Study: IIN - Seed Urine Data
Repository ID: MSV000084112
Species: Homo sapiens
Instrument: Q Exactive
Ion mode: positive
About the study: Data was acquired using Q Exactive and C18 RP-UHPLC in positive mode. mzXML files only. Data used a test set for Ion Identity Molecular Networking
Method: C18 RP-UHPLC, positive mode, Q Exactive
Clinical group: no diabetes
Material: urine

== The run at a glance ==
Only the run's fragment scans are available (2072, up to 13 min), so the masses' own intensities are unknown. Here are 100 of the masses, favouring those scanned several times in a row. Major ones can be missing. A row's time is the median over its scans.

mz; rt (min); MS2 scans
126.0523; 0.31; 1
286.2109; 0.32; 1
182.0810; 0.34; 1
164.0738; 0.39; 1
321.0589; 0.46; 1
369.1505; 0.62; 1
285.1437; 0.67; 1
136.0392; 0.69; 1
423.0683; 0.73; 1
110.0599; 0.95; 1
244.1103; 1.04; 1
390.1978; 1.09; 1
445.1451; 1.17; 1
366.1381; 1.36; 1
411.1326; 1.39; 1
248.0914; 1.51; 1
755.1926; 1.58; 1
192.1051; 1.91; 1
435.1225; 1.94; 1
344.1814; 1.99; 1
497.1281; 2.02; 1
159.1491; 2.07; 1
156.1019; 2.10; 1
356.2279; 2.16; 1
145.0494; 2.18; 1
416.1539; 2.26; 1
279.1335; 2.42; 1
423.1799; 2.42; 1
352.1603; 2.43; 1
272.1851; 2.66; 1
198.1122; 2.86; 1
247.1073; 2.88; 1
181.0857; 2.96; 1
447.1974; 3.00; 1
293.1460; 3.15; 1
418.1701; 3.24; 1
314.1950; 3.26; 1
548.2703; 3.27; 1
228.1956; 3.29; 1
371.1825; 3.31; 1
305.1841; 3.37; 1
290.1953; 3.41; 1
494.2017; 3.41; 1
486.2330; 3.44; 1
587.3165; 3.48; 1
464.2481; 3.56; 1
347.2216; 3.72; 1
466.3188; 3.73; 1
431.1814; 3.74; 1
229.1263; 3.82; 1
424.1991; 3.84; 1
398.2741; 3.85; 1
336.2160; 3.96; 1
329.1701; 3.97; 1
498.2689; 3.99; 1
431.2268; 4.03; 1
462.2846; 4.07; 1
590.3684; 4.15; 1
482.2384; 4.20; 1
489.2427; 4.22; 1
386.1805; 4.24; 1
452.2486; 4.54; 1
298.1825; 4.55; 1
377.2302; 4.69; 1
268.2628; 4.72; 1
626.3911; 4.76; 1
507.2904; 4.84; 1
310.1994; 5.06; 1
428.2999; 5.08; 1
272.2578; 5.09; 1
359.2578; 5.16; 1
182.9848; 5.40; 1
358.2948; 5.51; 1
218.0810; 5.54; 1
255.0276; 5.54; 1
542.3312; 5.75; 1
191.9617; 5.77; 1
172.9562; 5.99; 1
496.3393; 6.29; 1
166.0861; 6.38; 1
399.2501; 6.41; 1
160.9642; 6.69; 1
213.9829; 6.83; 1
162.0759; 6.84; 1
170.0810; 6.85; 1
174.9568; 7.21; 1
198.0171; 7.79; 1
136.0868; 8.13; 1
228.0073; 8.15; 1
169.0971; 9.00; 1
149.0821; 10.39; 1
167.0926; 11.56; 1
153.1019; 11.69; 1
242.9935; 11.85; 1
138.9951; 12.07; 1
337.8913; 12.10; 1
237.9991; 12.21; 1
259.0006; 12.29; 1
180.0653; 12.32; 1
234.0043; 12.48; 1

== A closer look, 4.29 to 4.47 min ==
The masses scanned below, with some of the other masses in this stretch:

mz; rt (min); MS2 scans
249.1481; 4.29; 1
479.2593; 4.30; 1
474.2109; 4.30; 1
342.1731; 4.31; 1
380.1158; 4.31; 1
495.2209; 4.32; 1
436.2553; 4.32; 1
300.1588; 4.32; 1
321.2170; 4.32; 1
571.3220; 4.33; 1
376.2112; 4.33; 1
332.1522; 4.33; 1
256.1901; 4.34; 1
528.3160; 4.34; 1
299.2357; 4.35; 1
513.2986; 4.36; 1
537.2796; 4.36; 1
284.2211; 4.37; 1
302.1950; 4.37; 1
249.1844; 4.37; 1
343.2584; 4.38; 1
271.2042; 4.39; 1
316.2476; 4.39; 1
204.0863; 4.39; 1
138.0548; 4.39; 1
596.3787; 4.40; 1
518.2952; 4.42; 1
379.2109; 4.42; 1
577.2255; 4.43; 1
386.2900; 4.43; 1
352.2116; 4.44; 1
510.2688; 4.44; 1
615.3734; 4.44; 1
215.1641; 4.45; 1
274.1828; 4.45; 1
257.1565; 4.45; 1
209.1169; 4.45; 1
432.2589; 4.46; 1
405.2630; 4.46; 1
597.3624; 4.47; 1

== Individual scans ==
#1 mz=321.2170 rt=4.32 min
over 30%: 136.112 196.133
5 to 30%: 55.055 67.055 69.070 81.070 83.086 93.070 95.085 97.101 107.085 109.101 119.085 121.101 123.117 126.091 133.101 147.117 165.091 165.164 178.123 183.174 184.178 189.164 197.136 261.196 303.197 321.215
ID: Ion formula probably C18H29N2O3+. This scan alone may not settle the call.
Fragment ions:
- 321.215 = C18H29N2O3+ (precursor)
- 261.196 = C16H25N2O+ loss of C2H4O2
- 196.133 = C11H18NO2+
- 189.164 = C14H21+
- 183.174 = C12H23O+
- 178.123 = C11H16NO+
- 165.164 = C12H21+
- 165.091 = C10H13O2+
- 147.117 = C11H15+
- 136.112 = C9H14N+
- 133.101 = C10H13+
- 126.091 = C7H12NO+
- 123.117 = C9H15+
- 121.101 = C9H13+
- 119.085 = C9H11+
- 109.101 = C8H13+
- 107.085 = C8H11+
- 97.101 = C7H13+
- 95.085 = C7H11+
- 93.070 = C7H9+
- 83.086 = C6H11+
- 81.070 = C6H9+
- 69.070 = C5H9+
- 67.055 = C5H7+
- 55.055 = C4H7+

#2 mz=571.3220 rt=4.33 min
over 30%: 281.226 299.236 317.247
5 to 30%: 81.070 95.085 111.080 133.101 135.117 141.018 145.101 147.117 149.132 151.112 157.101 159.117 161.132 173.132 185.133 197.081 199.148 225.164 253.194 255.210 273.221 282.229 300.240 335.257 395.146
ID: Low-mass fragments fit 173.132 C13H17+, 161.132 C12H17+, 159.117 C12H15+, 157.101 C12H13+, 151.112 C10H15O+, 149.132 C11H17+, 147.117 C11H15+, 145.101 C11H13+, 135.117 C10H15+, 133.101 C10H13+, 111.080 C7H11O+, 95.085 C7H11+, 81.070 C6H9+. Formula candidates: C28H47N2O10+ 0.45. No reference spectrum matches.

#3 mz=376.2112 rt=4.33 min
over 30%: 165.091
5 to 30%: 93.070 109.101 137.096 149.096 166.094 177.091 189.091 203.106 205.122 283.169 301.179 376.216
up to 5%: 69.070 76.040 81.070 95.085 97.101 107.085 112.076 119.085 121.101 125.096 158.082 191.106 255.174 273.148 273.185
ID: Composition C21H30NO5+; not identified further.
Fragment ions:
- 376.216 = C21H30NO5+ (precursor)
- 301.179 = C19H25O3+ loss of C2H5NO2
- 283.169 = C19H23O2+ loss of C2H7NO3
- 205.122 = C13H17O2+
- 203.106 = C13H15O2+
- 189.091 = C12H13O2+
- 177.091 = C11H13O2+
- 165.091 = C10H13O2+
- 158.082 = C7H12NO3+
- 149.096 = C10H13O+
- 137.096 = C9H13O+
- 125.096 = C8H13O+
- 121.101 = C9H13+
- 119.085 = C9H11+
- 109.101 = C8H13+
- 97.101 = C7H13+
- 93.070 = C7H9+
- 81.070 = C6H9+

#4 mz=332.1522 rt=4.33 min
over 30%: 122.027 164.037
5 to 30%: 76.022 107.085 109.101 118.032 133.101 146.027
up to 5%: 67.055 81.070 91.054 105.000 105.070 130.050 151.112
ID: Ion C15H26NO5S+, likely [M+H]+ of C15H25NO5S; structure open. Class: Carboxylic acids and derivatives.
Fragment ions:
- 164.037 = C5H10NO3S+
- 146.027 = C5H8NO2S+
- 133.101 = C10H13+
- 122.027 = C3H8NO2S+
- 118.032 = C4H8NOS+
- 109.101 = C8H13+
- 107.085 = C8H11+
- 81.070 = C6H9+
- 76.022 = C2H6NS+
- 67.055 = C5H7+

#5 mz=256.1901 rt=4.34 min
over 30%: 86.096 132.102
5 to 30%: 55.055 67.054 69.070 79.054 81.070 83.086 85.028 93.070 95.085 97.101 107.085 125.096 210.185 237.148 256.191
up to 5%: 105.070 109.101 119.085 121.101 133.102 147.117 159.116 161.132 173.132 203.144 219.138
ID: Ion C14H26NO3+, likely [M+H]+ of C14H25NO3; structure open. Class: Carboxylic acids and derivatives.
Fragment ions:
- 256.191 = C14H26NO3+ (precursor)
- 210.185 = C13H24NO+ loss of CH2O2
- 203.144 = C14H19O+ loss of 2 H2O + NH3
- 173.132 = C13H17+
- 161.132 = C12H17+
- 159.116 = C12H15+
- 147.117 = C11H15+
- 132.102 = C6H14NO2+
- 125.096 = C8H13O+
- 119.085 = C9H11+
- 109.101 = C8H13+
- 107.085 = C8H11+
- 105.070 = C8H9+
- 97.101 = C7H13+
- 95.085 = C7H11+
- 93.070 = C7H9+
- 86.096 = C5H12N+
- 85.028 = C4H5O2+
- 83.086 = C6H11+
- 81.070 = C6H9+
- 79.054 = C6H7+
- 69.070 = C5H9+
- 67.054 = C5H7+
- 55.055 = C4H7+

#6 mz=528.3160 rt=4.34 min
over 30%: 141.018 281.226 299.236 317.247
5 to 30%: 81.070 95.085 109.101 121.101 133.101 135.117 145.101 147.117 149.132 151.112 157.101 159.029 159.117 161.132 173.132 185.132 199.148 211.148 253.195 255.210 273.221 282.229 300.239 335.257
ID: Ion C27H46NO9+, likely [M+NH4]+ of C27H42O9; structure open. Class: Steroids and steroid derivatives.
Fragment ions:
- 335.257 = C21H35O3+
- 317.247 = C21H33O2+
- 299.236 = C21H31O+
- 281.226 = C21H29+
- 273.221 = C19H29O+
- 255.210 = C19H27+
- 253.195 = C19H25+
- 211.148 = C16H19+
- 199.148 = C15H19+
- 185.132 = C14H17+
- 173.132 = C13H17+
- 161.132 = C12H17+
- 159.117 = C12H15+
- 159.029 = C6H7O5+
- 157.101 = C12H13+
- 151.112 = C10H15O+
- 149.132 = C11H17+
- 147.117 = C11H15+
- 145.101 = C11H13+
- 141.018 = C6H5O4+
- 135.117 = C10H15+
- 133.101 = C10H13+
- 121.101 = C9H13+
- 109.101 = C8H13+
- 95.085 = C7H11+
- 81.070 = C6H9+

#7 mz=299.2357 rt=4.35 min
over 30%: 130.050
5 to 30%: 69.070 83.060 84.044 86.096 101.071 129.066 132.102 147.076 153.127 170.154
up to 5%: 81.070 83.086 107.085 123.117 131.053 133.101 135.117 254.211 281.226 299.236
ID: Low-mass fragments fit 153.127 C10H17O+, 86.096 C5H12N+, 84.044 C4H6NO+, 83.060 C4H7N2+, 69.070 C5H9+. Commonly read as 84.044 (glutamate or glutamine fragment), though other structures fit. No confident formula. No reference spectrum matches.

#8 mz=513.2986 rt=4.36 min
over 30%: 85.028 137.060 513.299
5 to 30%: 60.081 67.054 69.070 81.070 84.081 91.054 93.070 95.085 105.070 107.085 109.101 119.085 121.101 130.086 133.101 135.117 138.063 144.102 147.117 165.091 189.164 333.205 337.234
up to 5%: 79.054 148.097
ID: Low-mass fragments fit 147.117 C11H15+, 144.102 C7H14NO2+, 135.117 C10H15+, 133.101 C10H13+, 130.086 C6H12NO2+, 121.101 C9H13+, 119.085 C9H11+, 109.101 C8H13+, 107.085 C8H11+, 105.070 C8H9+, 95.085 C7H11+, 93.070 C7H9+, 91.054 C7H7+, 85.028 C4H5O2+, 84.081 C5H10N+, 81.070 C6H9+, 69.070 C5H9+, 67.054 C5H7+, 60.081 C3H10N+. Commonly read as 85.028 (the acylcarnitine marker), though other structures fit. Formula candidates: C26H45N2O6S+ 0.48. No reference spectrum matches.

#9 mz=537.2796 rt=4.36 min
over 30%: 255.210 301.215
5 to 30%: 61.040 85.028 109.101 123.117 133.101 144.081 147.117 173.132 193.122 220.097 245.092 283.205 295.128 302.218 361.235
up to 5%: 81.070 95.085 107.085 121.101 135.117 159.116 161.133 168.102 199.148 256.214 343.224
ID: Low-mass fragments fit 173.132 C13H17+, 147.117 C11H15+, 144.081 C10H10N+, 133.101 C10H13+, 123.117 C9H15+, 109.101 C8H13+, 85.028 C4H5O2+. Formula candidates: C27H41N2O9+ 0.39. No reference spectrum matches.

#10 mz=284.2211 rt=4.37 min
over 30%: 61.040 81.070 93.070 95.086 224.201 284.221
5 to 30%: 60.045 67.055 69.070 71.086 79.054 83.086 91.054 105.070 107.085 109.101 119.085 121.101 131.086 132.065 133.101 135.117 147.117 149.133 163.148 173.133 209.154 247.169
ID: Ion formula probably C16H30NO3+. This ion alone may not settle the call.
Fragment ions:
- 284.221 = C16H30NO3+ (precursor)
- 224.201 = C14H26NO+ loss of C2H4O2
- 209.154 = C13H21O2+ loss of C3H9NO
- 173.133 = C13H17+
- 163.148 = C12H19+
- 149.133 = C11H17+
- 147.117 = C11H15+
- 135.117 = C10H15+
- 133.101 = C10H13+
- 132.065 = C5H10NO3+
- 131.086 = C10H11+
- 121.101 = C9H13+
- 119.085 = C9H11+
- 109.101 = C8H13+
- 107.085 = C8H11+
- 105.070 = C8H9+
- 95.086 = C7H11+
- 93.070 = C7H9+
- 91.054 = C7H7+
- 83.086 = C6H11+
- 81.070 = C6H9+
- 79.054 = C6H7+
- 71.086 = C5H11+
- 69.070 = C5H9+
- 67.055 = C5H7+
- 60.045 = C2H6NO+

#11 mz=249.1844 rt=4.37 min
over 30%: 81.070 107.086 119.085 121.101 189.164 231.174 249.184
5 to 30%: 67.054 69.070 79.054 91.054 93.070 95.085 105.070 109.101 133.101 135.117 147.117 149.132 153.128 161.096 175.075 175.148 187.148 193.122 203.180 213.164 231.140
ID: Composition C16H25O2+; not identified further.
Fragment ions:
- 249.184 = C16H25O2+ (precursor)
- 231.174 = C16H23O+ loss of H2O
- 213.164 = C16H21+ loss of 2 H2O
- 203.180 = C15H23+ loss of CH2O2
- 193.122 = C12H17O2+ loss of C4H8
- 189.164 = C14H21+ loss of C2H4O2
- 187.148 = C14H19+ loss of C2H6O2
- 175.148 = C13H19+ loss of C3H6O2
- 161.096 = C11H13O+ loss of C5H12O
- 153.128 = C10H17O+ loss of C6H8O
- 149.132 = C11H17+
- 147.117 = C11H15+
- 135.117 = C10H15+
- 133.101 = C10H13+
- 121.101 = C9H13+
- 119.085 = C9H11+
- 109.101 = C8H13+
- 107.086 = C8H11+
- 105.070 = C8H9+
- 95.085 = C7H11+
- 93.070 = C7H9+
- 91.054 = C7H7+
- 81.070 = C6H9+
- 79.054 = C6H7+
- 69.070 = C5H9+
- 67.054 = C5H7+

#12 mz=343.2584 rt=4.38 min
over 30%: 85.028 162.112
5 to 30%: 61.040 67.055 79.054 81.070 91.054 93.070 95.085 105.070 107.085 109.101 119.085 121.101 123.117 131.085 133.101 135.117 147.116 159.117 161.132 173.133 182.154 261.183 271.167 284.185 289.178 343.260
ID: Ion formula probably C18H35N2O4+.
Fragment ions:
- 343.260 = C18H35N2O4+ (precursor)
- 284.185 = C15H26NO4+ loss of C3H9N
- 182.154 = C11H20NO+
- 173.133 = C13H17+
- 162.112 = C7H16NO3+
- 161.132 = C12H17+
- 159.117 = C12H15+
- 147.116 = C11H15+
- 135.117 = C10H15+
- 133.101 = C10H13+
- 131.085 = C10H11+
- 123.117 = C9H15+
- 121.101 = C9H13+
- 119.085 = C9H11+
- 109.101 = C8H13+
- 107.085 = C8H11+
- 105.070 = C8H9+
- 95.085 = C7H11+
- 93.070 = C7H9+
- 91.054 = C7H7+
- 85.028 = C4H5O2+
- 81.070 = C6H9+
- 79.054 = C6H7+
- 67.055 = C5H7+

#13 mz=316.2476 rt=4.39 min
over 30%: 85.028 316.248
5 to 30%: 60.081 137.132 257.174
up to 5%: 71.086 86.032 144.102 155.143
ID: [M+H]+ of CAR 10:0, C17H33NO4; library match, given at the level the spectrum supports. Compound class: acylcarnitine.
Fragment ions:
- 316.248 = C17H34NO4+ (precursor)
- 257.174 = C14H25O4+ loss of C3H9N
- 155.143 = C10H19O+
- 144.102 = C7H14NO2+
- 85.028 = C4H5O2+
- 71.086 = C5H11+
- 60.081 = C3H10N+

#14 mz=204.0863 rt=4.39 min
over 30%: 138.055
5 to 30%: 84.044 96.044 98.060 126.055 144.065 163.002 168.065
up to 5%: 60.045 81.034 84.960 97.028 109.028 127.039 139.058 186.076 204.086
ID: Composition C8H14NO5+; not identified further. Class: Organooxygen compounds.
Fragment ions:
- 204.086 = C8H14NO5+ (precursor)
- 186.076 = C8H12NO4+ loss of H2O
- 168.065 = C8H10NO3+ loss of 2 H2O
- 144.065 = C6H10NO3+ loss of C2H4O2
- 138.055 = C7H8NO2+
- 126.055 = C6H8NO2+ loss of C2H6O3
- 98.060 = C5H8NO+
- 96.044 = C5H6NO+
- 84.044 = C4H6NO+

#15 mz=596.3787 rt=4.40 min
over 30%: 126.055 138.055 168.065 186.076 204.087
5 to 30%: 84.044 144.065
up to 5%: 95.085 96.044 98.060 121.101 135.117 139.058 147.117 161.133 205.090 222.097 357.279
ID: [M+H]+ of C32H53NO9; a weak lead is CC(=O)NC1C(OC2CC3C4CCC(C(C)CCC(=O)O)C4(C)CCC3C3(C)CCC(O)CC23)OC(CO)C(O)C1O or something close to it. Class: Steroids and steroid derivatives.
Structure candidates for C32H53NO9 [M+H]+, most likely first:
- CC(=O)NC1C(OC2CC3C4CCC(C(C)CCC(=O)O)C4(C)CCC3C3(C)CCC(O)CC23)OC(CO)C(O)C1O: 11%
- CC(=O)NC1C(OC2CCC3(C)C(C2)CC(O)C2C3CCC3(C)C(C(C)CCC(=O)O)CCC23)OC(CO)C(O)C1O: 8%
- CC(=O)NC1C(OC2CC3CC(O)CCC3(C)C3CCC4(C)C(C(C)CCC(=O)O)CCC4C23)OC(CO)C(O)C1O: 5%
- CC(=O)NC1C(OC2CCC3(C)C(CCC4C3CC(O)C3(C)C(C(C)CCC(=O)O)CCC43)C2)OC(CO)C(O)C1O: 5%
- CC(=O)NC1C(OC2CCC3(C)C(C2)C(O)CC2C4CCC(C(C)CCC(=O)O)C4(C)CCC23)OC(CO)C(O)C1O: 4%
- something else: 67%
Fragment ions:
- 357.279 = C24H37O2+
- 204.087 = C8H14NO5+
- 186.076 = C8H12NO4+
- 168.065 = C8H10NO3+
- 144.065 = C6H10NO3+
- 138.055 = C7H8NO2+
- 126.055 = C6H8NO2+
- 98.060 = C5H8NO+
- 84.044 = C4H6NO+

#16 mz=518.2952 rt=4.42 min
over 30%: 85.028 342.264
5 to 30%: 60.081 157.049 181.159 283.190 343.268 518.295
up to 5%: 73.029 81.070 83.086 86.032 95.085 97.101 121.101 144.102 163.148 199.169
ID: Precursor loses C6H8O6 to 342.264. Formula candidates: C25H44NO10+ 0.76. Assuming C25H44NO10+: fragment formulas: 342.264 C19H36NO4+, 283.190 C16H27O4+, 199.169 C12H23O2+, 181.159 C12H21O+, 157.049 C7H9O4+, 97.101 C7H13+, 85.028 C4H5O2+, 73.029 C3H5O2+. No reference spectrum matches.

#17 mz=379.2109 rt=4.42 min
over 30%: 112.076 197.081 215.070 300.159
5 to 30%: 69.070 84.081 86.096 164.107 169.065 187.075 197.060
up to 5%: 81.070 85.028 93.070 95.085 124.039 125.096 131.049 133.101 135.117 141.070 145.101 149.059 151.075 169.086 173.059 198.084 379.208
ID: Low-mass fragments fit 112.076 C6H10NO+, 86.096 C5H12N+, 84.081 C5H10N+, 69.070 C5H9+. No confident formula. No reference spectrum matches.

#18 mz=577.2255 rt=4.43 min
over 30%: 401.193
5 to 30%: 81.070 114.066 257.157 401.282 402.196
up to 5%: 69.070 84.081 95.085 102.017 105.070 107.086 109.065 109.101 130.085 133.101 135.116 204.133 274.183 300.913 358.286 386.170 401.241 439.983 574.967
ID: Ion formula probably C27H38NaO12+.
Fragment ions:
- 401.193 = C21H30NaO6+
- 95.085 = C7H11+
- 81.070 = C6H9+

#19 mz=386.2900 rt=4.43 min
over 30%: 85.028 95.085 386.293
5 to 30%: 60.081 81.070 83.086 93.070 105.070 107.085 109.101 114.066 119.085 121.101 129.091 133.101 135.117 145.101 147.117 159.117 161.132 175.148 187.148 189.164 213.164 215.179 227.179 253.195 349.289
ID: Level 3: CAR 14:1;O | C21H39NO5 | [M+H]+.
Fragment ions:
- 386.293 = C21H40NO5+ (precursor)
- 253.195 = C19H25+
- 189.164 = C14H21+
- 187.148 = C14H19+
- 175.148 = C13H19+
- 161.132 = C12H17+
- 159.117 = C12H15+
- 147.117 = C11H15+
- 145.101 = C11H13+
- 135.117 = C10H15+
- 133.101 = C10H13+
- 129.091 = C7H13O2+
- 121.101 = C9H13+
- 119.085 = C9H11+
- 109.101 = C8H13+
- 107.085 = C8H11+
- 105.070 = C8H9+
- 95.085 = C7H11+
- 93.070 = C7H9+
- 85.028 = C4H5O2+
- 83.086 = C6H11+
- 81.070 = C6H9+
- 60.081 = C3H10N+

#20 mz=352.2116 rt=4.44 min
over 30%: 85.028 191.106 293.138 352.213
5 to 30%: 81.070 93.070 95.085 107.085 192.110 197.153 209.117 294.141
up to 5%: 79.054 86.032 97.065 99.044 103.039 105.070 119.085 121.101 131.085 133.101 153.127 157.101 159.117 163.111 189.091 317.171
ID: Composition C19H30NO5+; not identified further.
Fragment ions:
- 352.213 = C19H30NO5+ (precursor)
- 293.138 = C16H21O5+ loss of C3H9N
- 209.117 = C12H17O3+
- 197.153 = C12H21O2+
- 191.106 = C12H15O2+
- 159.117 = C12H15+
- 133.101 = C10H13+
- 121.101 = C9H13+
- 119.085 = C9H11+
- 107.085 = C8H11+
- 105.070 = C8H9+
- 103.039 = C4H7O3+
- 99.044 = C5H7O2+
- 95.085 = C7H11+
- 93.070 = C7H9+
- 85.028 = C4H5O2+
- 81.070 = C6H9+
- 79.054 = C6H7+

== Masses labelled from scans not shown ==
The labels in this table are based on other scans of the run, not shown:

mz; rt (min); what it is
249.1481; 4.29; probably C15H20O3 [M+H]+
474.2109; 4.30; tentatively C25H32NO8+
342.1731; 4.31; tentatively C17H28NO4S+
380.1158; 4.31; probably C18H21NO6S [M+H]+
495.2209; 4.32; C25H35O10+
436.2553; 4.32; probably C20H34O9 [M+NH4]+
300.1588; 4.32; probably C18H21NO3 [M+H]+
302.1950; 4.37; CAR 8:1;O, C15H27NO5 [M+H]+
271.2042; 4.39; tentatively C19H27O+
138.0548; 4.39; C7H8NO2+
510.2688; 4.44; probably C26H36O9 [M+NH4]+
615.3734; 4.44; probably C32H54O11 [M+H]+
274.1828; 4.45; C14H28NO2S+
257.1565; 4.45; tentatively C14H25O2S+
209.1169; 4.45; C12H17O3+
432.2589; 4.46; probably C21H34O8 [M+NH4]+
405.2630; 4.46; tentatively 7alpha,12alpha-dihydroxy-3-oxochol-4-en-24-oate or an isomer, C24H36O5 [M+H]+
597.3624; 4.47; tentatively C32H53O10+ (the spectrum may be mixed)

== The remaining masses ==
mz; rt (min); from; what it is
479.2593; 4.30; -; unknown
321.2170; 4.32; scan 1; tentatively C18H29N2O3+
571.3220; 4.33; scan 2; unknown
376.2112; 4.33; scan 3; C21H30NO5+
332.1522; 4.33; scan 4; probably C15H25NO5S [M+H]+
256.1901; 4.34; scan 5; probably C14H25NO3 [M+H]+
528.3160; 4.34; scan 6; probably C27H42O9 [M+NH4]+
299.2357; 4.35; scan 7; unknown
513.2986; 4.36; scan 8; unknown
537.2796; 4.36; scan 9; unknown
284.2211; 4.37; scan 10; tentatively C16H30NO3+
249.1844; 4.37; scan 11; C16H25O2+
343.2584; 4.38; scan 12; tentatively C18H35N2O4+
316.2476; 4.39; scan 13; putatively CAR 10:0, C17H33NO4 [M+H]+
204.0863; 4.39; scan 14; C8H14NO5+
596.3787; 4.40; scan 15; tentatively CC(=O)NC1C(OC2CC3C4CCC(C(C)CCC(=O)O)C4(C)CCC3C3(C)CCC(O)CC23)OC(CO)C(O)C1O or an isomer, C32H53NO9 [M+H]+
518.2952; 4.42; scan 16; unknown
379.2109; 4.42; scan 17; unknown
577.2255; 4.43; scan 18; tentatively C27H38NaO12+
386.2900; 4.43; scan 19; CAR 14:1;O, C21H39NO5 [M+H]+
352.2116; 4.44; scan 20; C19H30NO5+
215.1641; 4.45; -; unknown